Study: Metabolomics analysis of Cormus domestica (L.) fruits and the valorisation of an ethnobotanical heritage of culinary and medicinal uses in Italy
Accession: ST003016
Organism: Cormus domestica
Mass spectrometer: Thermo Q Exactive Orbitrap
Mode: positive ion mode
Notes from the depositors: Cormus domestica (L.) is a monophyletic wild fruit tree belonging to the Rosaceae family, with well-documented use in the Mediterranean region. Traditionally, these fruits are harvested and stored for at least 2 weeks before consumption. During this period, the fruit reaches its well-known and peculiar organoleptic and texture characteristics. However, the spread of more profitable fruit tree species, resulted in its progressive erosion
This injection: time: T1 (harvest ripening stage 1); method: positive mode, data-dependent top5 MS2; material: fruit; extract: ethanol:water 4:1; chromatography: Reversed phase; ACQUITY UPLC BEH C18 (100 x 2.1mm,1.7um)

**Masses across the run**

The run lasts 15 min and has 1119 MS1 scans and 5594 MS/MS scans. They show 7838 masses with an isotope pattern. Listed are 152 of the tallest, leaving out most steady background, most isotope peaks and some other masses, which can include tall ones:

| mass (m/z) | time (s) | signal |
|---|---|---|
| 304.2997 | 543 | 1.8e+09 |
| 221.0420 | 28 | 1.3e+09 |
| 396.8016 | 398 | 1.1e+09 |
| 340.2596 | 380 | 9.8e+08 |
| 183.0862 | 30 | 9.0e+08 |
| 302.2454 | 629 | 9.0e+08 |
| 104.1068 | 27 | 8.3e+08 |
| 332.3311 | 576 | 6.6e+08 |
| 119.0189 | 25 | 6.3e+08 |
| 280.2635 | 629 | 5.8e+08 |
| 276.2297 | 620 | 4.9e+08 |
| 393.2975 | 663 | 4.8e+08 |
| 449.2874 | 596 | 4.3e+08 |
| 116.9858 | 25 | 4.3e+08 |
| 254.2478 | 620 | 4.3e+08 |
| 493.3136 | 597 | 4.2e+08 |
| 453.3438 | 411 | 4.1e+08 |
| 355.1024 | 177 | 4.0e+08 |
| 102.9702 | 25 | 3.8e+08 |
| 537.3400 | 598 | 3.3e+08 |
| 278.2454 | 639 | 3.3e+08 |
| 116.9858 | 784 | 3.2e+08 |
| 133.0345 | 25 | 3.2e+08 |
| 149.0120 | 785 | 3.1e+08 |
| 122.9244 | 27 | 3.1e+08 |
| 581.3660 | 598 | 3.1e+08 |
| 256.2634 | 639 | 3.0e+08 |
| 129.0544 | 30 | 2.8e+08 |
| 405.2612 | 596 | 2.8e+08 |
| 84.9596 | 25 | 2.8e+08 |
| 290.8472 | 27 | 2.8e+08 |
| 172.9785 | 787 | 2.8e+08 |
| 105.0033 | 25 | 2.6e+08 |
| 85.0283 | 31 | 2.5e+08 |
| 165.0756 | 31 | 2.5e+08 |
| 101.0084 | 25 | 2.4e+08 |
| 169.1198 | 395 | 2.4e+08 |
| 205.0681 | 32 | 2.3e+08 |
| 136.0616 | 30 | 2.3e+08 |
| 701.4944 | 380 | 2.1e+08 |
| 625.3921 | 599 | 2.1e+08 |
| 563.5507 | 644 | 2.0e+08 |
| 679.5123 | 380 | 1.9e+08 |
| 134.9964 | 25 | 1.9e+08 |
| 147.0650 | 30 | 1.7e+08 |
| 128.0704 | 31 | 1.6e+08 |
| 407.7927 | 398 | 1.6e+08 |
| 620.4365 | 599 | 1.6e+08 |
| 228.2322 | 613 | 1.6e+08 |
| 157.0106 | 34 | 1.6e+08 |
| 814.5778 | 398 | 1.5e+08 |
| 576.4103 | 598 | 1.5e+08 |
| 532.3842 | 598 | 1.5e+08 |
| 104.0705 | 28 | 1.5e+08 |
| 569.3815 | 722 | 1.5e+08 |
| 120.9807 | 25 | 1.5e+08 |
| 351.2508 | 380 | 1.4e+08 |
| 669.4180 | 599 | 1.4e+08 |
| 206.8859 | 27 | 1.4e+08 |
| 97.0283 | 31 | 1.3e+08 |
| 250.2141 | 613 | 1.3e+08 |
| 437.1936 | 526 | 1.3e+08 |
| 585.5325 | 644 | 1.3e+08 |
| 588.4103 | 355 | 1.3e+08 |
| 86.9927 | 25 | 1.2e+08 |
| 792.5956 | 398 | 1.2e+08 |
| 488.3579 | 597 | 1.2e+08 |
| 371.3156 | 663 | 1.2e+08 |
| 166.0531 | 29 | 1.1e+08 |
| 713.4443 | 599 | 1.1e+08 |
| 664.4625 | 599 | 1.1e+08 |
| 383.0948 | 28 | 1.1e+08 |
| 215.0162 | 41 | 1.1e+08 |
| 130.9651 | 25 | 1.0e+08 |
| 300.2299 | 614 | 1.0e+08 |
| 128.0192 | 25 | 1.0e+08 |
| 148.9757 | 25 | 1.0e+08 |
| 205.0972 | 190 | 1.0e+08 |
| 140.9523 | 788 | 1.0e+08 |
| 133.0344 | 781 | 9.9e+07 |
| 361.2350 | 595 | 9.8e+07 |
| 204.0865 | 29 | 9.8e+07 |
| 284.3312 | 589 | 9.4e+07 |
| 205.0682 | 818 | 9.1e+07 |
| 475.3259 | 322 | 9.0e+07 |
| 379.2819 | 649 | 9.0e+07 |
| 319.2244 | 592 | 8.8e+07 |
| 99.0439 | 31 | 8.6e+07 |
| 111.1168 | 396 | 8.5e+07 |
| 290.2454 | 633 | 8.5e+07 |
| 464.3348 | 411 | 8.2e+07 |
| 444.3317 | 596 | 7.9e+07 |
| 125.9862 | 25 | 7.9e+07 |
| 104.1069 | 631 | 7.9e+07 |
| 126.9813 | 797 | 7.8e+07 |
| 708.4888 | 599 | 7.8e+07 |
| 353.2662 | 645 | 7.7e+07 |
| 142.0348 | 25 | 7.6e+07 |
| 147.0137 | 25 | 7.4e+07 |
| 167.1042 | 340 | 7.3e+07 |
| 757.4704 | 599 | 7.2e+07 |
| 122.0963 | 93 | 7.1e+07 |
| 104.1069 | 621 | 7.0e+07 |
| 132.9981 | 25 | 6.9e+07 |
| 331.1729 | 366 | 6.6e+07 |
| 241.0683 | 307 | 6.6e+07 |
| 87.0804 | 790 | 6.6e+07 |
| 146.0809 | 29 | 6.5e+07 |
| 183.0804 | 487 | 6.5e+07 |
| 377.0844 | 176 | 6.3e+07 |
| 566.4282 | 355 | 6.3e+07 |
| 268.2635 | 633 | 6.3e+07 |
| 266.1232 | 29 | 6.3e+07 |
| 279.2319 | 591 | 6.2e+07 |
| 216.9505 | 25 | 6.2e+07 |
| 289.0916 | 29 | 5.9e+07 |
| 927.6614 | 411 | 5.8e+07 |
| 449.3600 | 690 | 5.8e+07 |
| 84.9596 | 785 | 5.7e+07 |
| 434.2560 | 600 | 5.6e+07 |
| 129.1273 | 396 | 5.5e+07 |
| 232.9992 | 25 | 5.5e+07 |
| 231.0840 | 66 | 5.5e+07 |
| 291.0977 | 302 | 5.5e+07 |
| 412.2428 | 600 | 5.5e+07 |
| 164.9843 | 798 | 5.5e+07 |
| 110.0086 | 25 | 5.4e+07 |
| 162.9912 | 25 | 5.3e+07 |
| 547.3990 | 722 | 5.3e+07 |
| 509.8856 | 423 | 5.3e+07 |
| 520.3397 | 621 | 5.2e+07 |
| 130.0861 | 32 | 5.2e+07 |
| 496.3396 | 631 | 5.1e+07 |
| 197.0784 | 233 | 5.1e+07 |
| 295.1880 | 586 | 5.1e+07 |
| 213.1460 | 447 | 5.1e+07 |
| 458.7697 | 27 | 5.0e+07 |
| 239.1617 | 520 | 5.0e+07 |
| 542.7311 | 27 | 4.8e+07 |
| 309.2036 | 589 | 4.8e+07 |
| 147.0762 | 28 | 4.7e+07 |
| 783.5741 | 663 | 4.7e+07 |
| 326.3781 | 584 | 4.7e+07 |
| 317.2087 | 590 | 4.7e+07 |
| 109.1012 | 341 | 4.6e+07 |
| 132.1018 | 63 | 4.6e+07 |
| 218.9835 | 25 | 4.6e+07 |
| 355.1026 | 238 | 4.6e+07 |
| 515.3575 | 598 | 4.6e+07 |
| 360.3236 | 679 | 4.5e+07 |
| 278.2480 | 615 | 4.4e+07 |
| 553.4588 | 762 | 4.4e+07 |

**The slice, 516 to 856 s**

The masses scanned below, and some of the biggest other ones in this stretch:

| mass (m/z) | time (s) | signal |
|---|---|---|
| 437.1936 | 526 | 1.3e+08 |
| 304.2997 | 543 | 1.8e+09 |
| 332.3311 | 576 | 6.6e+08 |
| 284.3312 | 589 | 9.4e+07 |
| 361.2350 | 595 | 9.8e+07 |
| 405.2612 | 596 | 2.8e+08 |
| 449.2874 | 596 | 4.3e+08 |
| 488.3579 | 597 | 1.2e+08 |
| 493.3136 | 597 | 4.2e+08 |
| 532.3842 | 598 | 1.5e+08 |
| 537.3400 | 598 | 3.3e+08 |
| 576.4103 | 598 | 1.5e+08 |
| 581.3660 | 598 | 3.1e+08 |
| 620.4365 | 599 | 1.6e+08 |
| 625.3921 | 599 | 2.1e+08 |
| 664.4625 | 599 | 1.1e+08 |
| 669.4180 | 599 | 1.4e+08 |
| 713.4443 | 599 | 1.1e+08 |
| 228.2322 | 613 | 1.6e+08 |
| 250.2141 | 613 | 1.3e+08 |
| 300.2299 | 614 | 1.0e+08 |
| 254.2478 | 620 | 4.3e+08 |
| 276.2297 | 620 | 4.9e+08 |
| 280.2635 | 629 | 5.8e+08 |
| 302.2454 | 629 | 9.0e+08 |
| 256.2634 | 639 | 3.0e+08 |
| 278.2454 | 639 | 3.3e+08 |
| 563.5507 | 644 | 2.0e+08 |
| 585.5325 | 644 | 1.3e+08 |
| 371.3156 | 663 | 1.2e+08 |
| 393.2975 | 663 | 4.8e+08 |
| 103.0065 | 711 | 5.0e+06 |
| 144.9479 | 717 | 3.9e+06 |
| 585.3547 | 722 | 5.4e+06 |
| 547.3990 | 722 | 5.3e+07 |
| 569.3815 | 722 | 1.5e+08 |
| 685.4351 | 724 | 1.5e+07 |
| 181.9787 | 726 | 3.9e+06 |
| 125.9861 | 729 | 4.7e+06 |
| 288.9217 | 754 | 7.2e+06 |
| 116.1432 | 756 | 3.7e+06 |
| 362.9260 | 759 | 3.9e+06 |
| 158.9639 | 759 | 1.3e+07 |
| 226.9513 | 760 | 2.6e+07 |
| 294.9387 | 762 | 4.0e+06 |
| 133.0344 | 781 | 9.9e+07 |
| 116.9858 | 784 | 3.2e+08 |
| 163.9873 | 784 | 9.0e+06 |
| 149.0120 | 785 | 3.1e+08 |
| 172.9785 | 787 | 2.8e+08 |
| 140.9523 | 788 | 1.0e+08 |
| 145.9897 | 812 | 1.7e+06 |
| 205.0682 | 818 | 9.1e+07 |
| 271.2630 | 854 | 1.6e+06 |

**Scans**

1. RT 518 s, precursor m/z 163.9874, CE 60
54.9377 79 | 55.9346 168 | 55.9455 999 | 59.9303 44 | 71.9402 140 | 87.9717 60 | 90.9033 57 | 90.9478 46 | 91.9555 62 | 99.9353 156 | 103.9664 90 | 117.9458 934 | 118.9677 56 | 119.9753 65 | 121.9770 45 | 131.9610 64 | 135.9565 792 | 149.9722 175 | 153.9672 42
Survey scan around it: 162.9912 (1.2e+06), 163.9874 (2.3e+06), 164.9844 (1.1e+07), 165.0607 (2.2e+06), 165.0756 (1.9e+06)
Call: Likely inorganic or metal-containing ion.

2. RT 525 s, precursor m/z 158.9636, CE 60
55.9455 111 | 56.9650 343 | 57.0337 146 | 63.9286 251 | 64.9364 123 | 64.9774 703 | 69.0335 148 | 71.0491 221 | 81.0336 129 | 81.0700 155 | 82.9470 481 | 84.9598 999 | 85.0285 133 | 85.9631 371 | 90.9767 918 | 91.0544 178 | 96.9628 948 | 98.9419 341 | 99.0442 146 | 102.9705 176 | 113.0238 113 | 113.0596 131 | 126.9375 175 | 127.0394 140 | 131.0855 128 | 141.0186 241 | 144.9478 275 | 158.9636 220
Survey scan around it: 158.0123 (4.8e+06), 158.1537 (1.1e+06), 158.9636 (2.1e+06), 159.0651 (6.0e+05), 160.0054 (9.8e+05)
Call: Neutral losses: CH4O to 126.9375, C2H4O2 to 98.9419. No confident formula. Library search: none.

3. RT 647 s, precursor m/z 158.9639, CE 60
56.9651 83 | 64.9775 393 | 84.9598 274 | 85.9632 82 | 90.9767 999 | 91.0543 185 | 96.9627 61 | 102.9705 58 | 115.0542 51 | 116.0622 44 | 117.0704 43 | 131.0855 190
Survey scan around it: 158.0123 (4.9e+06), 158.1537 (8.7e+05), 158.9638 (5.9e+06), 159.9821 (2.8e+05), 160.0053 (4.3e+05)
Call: Likely salt cluster ion.

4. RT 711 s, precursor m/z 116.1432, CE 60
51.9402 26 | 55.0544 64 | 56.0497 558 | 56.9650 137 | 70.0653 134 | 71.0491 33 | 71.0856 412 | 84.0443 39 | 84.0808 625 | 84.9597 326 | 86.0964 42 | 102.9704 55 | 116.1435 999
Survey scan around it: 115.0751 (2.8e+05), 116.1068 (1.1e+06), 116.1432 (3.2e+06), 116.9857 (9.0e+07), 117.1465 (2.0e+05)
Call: Ion formula probably C7H18N+.

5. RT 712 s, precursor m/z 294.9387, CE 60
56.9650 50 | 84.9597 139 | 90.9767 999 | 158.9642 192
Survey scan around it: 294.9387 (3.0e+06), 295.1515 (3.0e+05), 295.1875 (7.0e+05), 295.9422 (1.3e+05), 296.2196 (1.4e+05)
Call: Likely salt cluster ion.

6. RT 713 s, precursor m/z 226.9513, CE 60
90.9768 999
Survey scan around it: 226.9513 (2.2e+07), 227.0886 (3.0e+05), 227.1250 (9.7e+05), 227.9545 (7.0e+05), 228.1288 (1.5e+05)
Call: Likely salt cluster ion.

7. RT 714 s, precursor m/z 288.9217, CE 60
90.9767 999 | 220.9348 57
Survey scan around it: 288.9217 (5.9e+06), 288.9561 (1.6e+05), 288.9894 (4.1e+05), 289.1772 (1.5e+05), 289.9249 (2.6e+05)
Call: Likely inorganic or metal-containing ion.

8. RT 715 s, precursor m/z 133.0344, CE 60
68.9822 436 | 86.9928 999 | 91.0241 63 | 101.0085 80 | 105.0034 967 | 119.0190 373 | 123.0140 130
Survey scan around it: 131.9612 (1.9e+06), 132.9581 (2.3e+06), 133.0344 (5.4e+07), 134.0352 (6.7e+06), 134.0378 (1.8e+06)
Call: Likely magnesium adduct ion: MgC3H9O4+.

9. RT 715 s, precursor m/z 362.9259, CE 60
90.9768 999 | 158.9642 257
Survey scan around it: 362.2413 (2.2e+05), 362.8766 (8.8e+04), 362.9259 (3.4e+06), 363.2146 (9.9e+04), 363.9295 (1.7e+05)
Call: Likely salt cluster ion.

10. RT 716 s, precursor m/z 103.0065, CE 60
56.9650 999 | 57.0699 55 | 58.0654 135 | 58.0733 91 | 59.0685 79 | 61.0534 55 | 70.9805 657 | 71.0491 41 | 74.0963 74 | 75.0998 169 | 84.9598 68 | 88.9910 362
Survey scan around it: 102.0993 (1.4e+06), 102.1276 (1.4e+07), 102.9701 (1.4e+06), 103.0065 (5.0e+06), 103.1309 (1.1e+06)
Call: Likely calcium adduct ion: CaC2H7O2+.

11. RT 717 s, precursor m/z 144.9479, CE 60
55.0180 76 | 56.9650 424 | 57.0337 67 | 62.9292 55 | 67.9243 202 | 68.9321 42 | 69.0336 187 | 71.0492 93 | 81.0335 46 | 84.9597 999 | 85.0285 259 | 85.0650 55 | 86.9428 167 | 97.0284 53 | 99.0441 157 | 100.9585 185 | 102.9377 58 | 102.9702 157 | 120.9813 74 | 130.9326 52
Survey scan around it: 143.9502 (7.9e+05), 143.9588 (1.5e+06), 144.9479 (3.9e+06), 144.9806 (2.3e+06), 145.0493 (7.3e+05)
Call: Likely inorganic or metal-containing ion.

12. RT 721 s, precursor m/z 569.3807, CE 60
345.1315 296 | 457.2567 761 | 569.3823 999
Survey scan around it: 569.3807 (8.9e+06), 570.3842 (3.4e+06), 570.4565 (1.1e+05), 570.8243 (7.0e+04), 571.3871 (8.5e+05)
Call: Ion C33H54NaO6+, likely [M+Na]+ of C33H54O6; structure open. Likely class: Benzene and substituted derivatives.
Ranked candidates for C33H54O6 [M+Na]+:
trioctyl benzene-1,2,4-tricarboxylate, CCCCCCCCOC(=O)c1ccc(C(=O)OCCCCCCCC)c(C(=O)OCCCCCCCC)c1 (12%)
Tris(2-ethylhexyl)trimellitate, CCCCC(CC)COC(=O)c1ccc(C(=O)OCC(CC)CCCC)c(C(=O)OCC(CC)CCCC)c1 (11%)
trioctan-2-yl benzene-1,2,4-tricarboxylate, CCCCCCC(C)OC(=O)c1ccc(C(=O)OC(C)CCCCCC)c(C(=O)OC(C)CCCCCC)c1 (7%)
tris(6-methylheptyl) benzene-1,2,4-tricarboxylate, CC(C)CCCCCOC(=O)c1ccc(C(=O)OCCCCCC(C)C)c(C(=O)OCCCCCC(C)C)c1 (5%)
other (65%)
Peak formulas, by exact mass:
569.3823 = C33H54NaO6+ precursor
457.2567 = C25H38NaO6+
345.1315 = C17H22NaO6+

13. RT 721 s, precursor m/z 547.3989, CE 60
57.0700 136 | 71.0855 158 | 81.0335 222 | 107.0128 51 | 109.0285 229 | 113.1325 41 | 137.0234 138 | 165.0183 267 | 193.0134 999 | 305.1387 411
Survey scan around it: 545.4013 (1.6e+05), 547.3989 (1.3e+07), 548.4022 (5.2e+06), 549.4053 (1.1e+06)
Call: Appears at about the same time as scan 12, and the two masses fit one molecule, C33H54O6, as [M+Na]+ there and [M+H]+ here. So this ion is probably C33H55O6+.
Ranked candidates for C33H54O6 [M+H]+:
Tris(2-ethylhexyl)trimellitate, CCCCC(CC)COC(=O)c1ccc(C(=O)OCC(CC)CCCC)c(C(=O)OCC(CC)CCCC)c1 (29%)
trioctyl benzene-1,2,4-tricarboxylate, CCCCCCCCOC(=O)c1ccc(C(=O)OCCCCCCCC)c(C(=O)OCCCCCCCC)c1 (29%)
tris(6-methylheptyl) benzene-1,2,4-tricarboxylate, CC(C)CCCCCOC(=O)c1ccc(C(=O)OCCCCCC(C)C)c(C(=O)OCCCCCC(C)C)c1 (9%)
tris(3-ethyl-2-methylpentyl) benzene-1,2,4-tricarboxylate, CCC(CC)C(C)COC(=O)c1ccc(C(=O)OCC(C)C(CC)CC)c(C(=O)OCC(C)C(CC)CC)c1 (3%)
other (30%)
Peak formulas, by exact mass:
305.1387 = C17H21O5+
193.0134 = C9H5O5+
165.0183 = C8H5O4+
137.0234 = C7H5O3+
113.1325 = C8H17+
109.0285 = C6H5O2+
81.0335 = C5H5O+
71.0855 = C5H11+
57.0700 = C4H9+

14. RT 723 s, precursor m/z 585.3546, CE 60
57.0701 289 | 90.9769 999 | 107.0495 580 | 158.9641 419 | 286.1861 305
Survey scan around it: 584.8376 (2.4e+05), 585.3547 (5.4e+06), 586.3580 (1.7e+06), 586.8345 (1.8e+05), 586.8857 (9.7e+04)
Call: Elutes with scan 12, and together they fit one molecule, C33H54O6, as [M+Na]+ there and [M+K]+ here. So this ion is probably C33H54KO6+.

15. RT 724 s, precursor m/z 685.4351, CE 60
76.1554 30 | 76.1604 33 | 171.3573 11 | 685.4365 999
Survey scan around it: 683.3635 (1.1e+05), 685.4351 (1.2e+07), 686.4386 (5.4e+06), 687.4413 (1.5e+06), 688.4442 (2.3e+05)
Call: Composition C42H63NaO4P+; not identified further. This ion alone may not settle the call.

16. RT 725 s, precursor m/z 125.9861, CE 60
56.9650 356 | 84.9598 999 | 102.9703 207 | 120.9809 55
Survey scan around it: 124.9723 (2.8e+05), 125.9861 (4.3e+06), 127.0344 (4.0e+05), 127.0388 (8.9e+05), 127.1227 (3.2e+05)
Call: Likely calcium adduct ion: CaC3H4NO2+.

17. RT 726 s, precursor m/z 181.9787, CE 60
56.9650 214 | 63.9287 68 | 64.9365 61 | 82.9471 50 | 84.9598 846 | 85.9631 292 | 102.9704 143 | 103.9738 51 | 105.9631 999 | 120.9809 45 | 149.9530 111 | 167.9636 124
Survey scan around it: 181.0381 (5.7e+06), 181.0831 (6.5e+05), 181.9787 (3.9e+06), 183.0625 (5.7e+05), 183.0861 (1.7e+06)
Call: Likely inorganic or metal-containing ion.

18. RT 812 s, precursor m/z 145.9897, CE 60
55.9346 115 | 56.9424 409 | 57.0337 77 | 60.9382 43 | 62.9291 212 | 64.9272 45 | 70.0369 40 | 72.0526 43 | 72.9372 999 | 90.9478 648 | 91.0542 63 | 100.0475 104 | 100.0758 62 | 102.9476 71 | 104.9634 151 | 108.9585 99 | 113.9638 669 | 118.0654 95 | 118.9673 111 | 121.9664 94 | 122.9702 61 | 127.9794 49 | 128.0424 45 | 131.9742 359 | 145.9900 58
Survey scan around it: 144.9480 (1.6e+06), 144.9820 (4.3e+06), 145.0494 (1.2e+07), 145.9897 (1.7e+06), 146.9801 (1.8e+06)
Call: Likely inorganic or metal-containing ion. The spectrum may be mixed.

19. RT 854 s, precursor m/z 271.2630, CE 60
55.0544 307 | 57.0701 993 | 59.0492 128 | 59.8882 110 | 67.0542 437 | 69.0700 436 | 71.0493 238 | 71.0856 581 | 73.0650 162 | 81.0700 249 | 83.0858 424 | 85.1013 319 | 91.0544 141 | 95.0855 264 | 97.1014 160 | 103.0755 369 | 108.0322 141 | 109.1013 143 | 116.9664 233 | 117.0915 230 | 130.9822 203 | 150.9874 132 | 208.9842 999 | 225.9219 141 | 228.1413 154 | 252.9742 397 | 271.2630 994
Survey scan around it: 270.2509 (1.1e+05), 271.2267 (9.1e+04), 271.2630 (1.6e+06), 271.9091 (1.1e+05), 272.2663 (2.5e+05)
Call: Ion C17H35O2+, likely [M+H]+ of C17H34O2; structure open. Likely class: Fatty Acyls.
Peak formulas, by exact mass:
271.2630 = C17H35O2+ precursor
117.0915 = C6H13O2+
109.1013 = C8H13+
103.0755 = C5H11O2+
97.1014 = C7H13+
95.0855 = C7H11+
85.1013 = C6H13+
83.0858 = C6H11+
81.0700 = C6H9+
73.0650 = C4H9O+
71.0856 = C5H11+
71.0493 = C4H7O+
69.0700 = C5H9+
67.0542 = C5H7+
59.0492 = C3H7O+
57.0701 = C4H9+
55.0544 = C4H7+

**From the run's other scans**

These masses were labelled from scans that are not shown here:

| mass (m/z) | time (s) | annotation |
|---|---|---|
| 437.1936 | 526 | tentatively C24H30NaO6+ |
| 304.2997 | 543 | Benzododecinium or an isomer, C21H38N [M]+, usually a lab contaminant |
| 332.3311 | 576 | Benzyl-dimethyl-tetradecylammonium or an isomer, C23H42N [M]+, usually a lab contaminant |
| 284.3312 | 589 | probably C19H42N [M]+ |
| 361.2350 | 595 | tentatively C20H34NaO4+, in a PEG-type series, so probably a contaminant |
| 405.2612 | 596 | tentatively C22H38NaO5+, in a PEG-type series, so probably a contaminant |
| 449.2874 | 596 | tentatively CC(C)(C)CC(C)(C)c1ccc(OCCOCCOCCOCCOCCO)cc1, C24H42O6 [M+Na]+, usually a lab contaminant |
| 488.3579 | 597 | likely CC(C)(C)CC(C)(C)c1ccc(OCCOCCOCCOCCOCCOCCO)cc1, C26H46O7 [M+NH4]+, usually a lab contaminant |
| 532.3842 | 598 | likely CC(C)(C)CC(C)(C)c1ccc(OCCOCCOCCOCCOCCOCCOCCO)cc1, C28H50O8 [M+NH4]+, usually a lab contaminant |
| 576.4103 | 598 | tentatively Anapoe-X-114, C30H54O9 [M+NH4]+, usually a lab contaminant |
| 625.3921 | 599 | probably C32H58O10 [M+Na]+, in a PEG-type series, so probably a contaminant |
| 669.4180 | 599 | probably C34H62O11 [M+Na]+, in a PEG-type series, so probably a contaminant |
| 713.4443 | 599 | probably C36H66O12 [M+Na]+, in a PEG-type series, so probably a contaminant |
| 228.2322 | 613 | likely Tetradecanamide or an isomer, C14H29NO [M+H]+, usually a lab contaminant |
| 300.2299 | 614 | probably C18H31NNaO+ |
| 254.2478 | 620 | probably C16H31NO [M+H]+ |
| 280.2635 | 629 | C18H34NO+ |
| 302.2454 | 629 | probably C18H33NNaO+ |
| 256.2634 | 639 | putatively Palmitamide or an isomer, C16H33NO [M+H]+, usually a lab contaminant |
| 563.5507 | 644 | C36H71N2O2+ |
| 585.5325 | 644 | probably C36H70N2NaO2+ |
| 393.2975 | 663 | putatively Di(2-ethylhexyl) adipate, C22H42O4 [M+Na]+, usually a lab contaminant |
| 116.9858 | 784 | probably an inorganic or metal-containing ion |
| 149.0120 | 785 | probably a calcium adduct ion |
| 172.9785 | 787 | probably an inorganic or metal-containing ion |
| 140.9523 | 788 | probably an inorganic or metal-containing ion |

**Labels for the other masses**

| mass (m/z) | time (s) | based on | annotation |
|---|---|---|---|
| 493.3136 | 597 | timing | probably [M+Na]+ of the molecule that gives 488.3579 (C26H46O7), usually a lab contaminant |
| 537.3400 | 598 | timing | probably [M+Na]+ of the molecule that gives 532.3842 (C28H50O8), usually a lab contaminant |
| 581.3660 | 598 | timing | probably [M+Na]+ of the molecule that gives 576.4103 (tentatively Anapoe-X-114), usually a lab contaminant |
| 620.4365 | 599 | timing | probably [M+NH4]+ of the molecule that gives 625.3921 (C32H58O10), in a PEG-type series, so probably a contaminant |
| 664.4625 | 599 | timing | probably [M+NH4]+ of the molecule that gives 669.4180 (C34H62O11), in a PEG-type series, so probably a contaminant |
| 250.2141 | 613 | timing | probably [M+Na]+ of the molecule that gives 228.2322 (likely Tetradecanamide or an isomer), usually a lab contaminant |
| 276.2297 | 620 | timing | probably [M+Na]+ of the molecule that gives 254.2478 (C16H31NO) |
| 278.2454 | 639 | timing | probably [M+Na]+ of the molecule that gives 256.2634 (putatively Palmitamide or an isomer), usually a lab contaminant |
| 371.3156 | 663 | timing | probably [M+H]+ of the molecule that gives 393.2975 (putatively Di(2-ethylhexyl) adipate), usually a lab contaminant |
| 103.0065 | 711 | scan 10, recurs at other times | probably a calcium adduct ion (perhaps background, or a peak's tail) |
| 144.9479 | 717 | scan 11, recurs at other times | probably an inorganic or metal-containing ion (perhaps background, or a peak's tail) |
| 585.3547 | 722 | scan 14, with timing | probably [M+K]+ of the molecule that gives 569.3815 (C33H54O6) |
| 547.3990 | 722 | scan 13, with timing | probably [M+H]+ of the molecule that gives 569.3815 (C33H54O6) |
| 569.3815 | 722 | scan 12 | probably C33H54O6 [M+Na]+ |
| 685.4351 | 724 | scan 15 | probably C42H63NaO4P+ |
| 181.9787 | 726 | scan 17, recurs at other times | probably an inorganic or metal-containing ion (perhaps background, or a peak's tail) |
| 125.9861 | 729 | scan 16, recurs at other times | probably a calcium adduct ion (perhaps background, or a peak's tail) |
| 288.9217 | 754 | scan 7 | probably an inorganic or metal-containing ion |
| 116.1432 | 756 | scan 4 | tentatively C7H18N+ |
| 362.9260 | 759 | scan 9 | probably a salt cluster ion |
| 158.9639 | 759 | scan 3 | probably a salt cluster ion |
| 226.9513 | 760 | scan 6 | probably a salt cluster ion |
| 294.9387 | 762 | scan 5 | probably a salt cluster ion |
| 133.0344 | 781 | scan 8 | probably a magnesium adduct ion |
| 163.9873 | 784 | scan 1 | probably an inorganic or metal-containing ion |
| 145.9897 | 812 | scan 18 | probably an inorganic or metal-containing ion |
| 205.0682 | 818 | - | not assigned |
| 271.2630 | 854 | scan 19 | probably C17H34O2 [M+H]+ |

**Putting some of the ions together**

- At 597 s, 2 masses probably come from one molecule, likely CC(C)(C)CC(C)(C)c1ccc(OCCOCCOCCOCCOCCOCCO)cc1 (C26H46O7), usually a lab contaminant: 488.3579 [M+NH4]+ and 493.3136 [M+Na]+.
- At 598 s, 2 masses probably come from one molecule, likely CC(C)(C)CC(C)(C)c1ccc(OCCOCCOCCOCCOCCOCCOCCO)cc1 (C28H50O8), usually a lab contaminant: 532.3842 [M+NH4]+ and 537.3400 [M+Na]+.
- At 598 s, 2 masses probably come from one molecule, tentatively Anapoe-X-114 (C30H54O9), usually a lab contaminant: 576.4103 [M+NH4]+ and 581.3660 [M+Na]+.
- At 599 s, 2 masses probably come from one molecule, C32H58O10, in a PEG-type series, so probably a contaminant: 625.3921 [M+Na]+ and 620.4365 [M+NH4]+.
- At 599 s, 2 masses probably come from one molecule, C34H62O11, in a PEG-type series, so probably a contaminant: 669.4180 [M+Na]+ and 664.4625 [M+NH4]+.
- At 613 s, 2 masses probably come from one molecule, likely Tetradecanamide or an isomer (C14H29NO), usually a lab contaminant: 228.2322 [M+H]+ and 250.2141 [M+Na]+.
- At 620 s, 2 masses probably come from one molecule, C16H31NO: 254.2478 [M+H]+ and 276.2297 [M+Na]+.
- At 639 s, 2 masses probably come from one molecule, putatively Palmitamide or an isomer (C16H33NO), usually a lab contaminant: 256.2634 [M+H]+ and 278.2454 [M+Na]+.
- At 663 s, 2 masses probably come from one molecule, putatively Di(2-ethylhexyl) adipate (C22H42O4), usually a lab contaminant: 393.2975 [M+Na]+ and 371.3156 [M+H]+.
- At 722 s, 3 masses probably come from one molecule, C33H54O6: 569.3815 [M+Na]+, 547.3990 [M+H]+ and 585.3547 [M+K]+.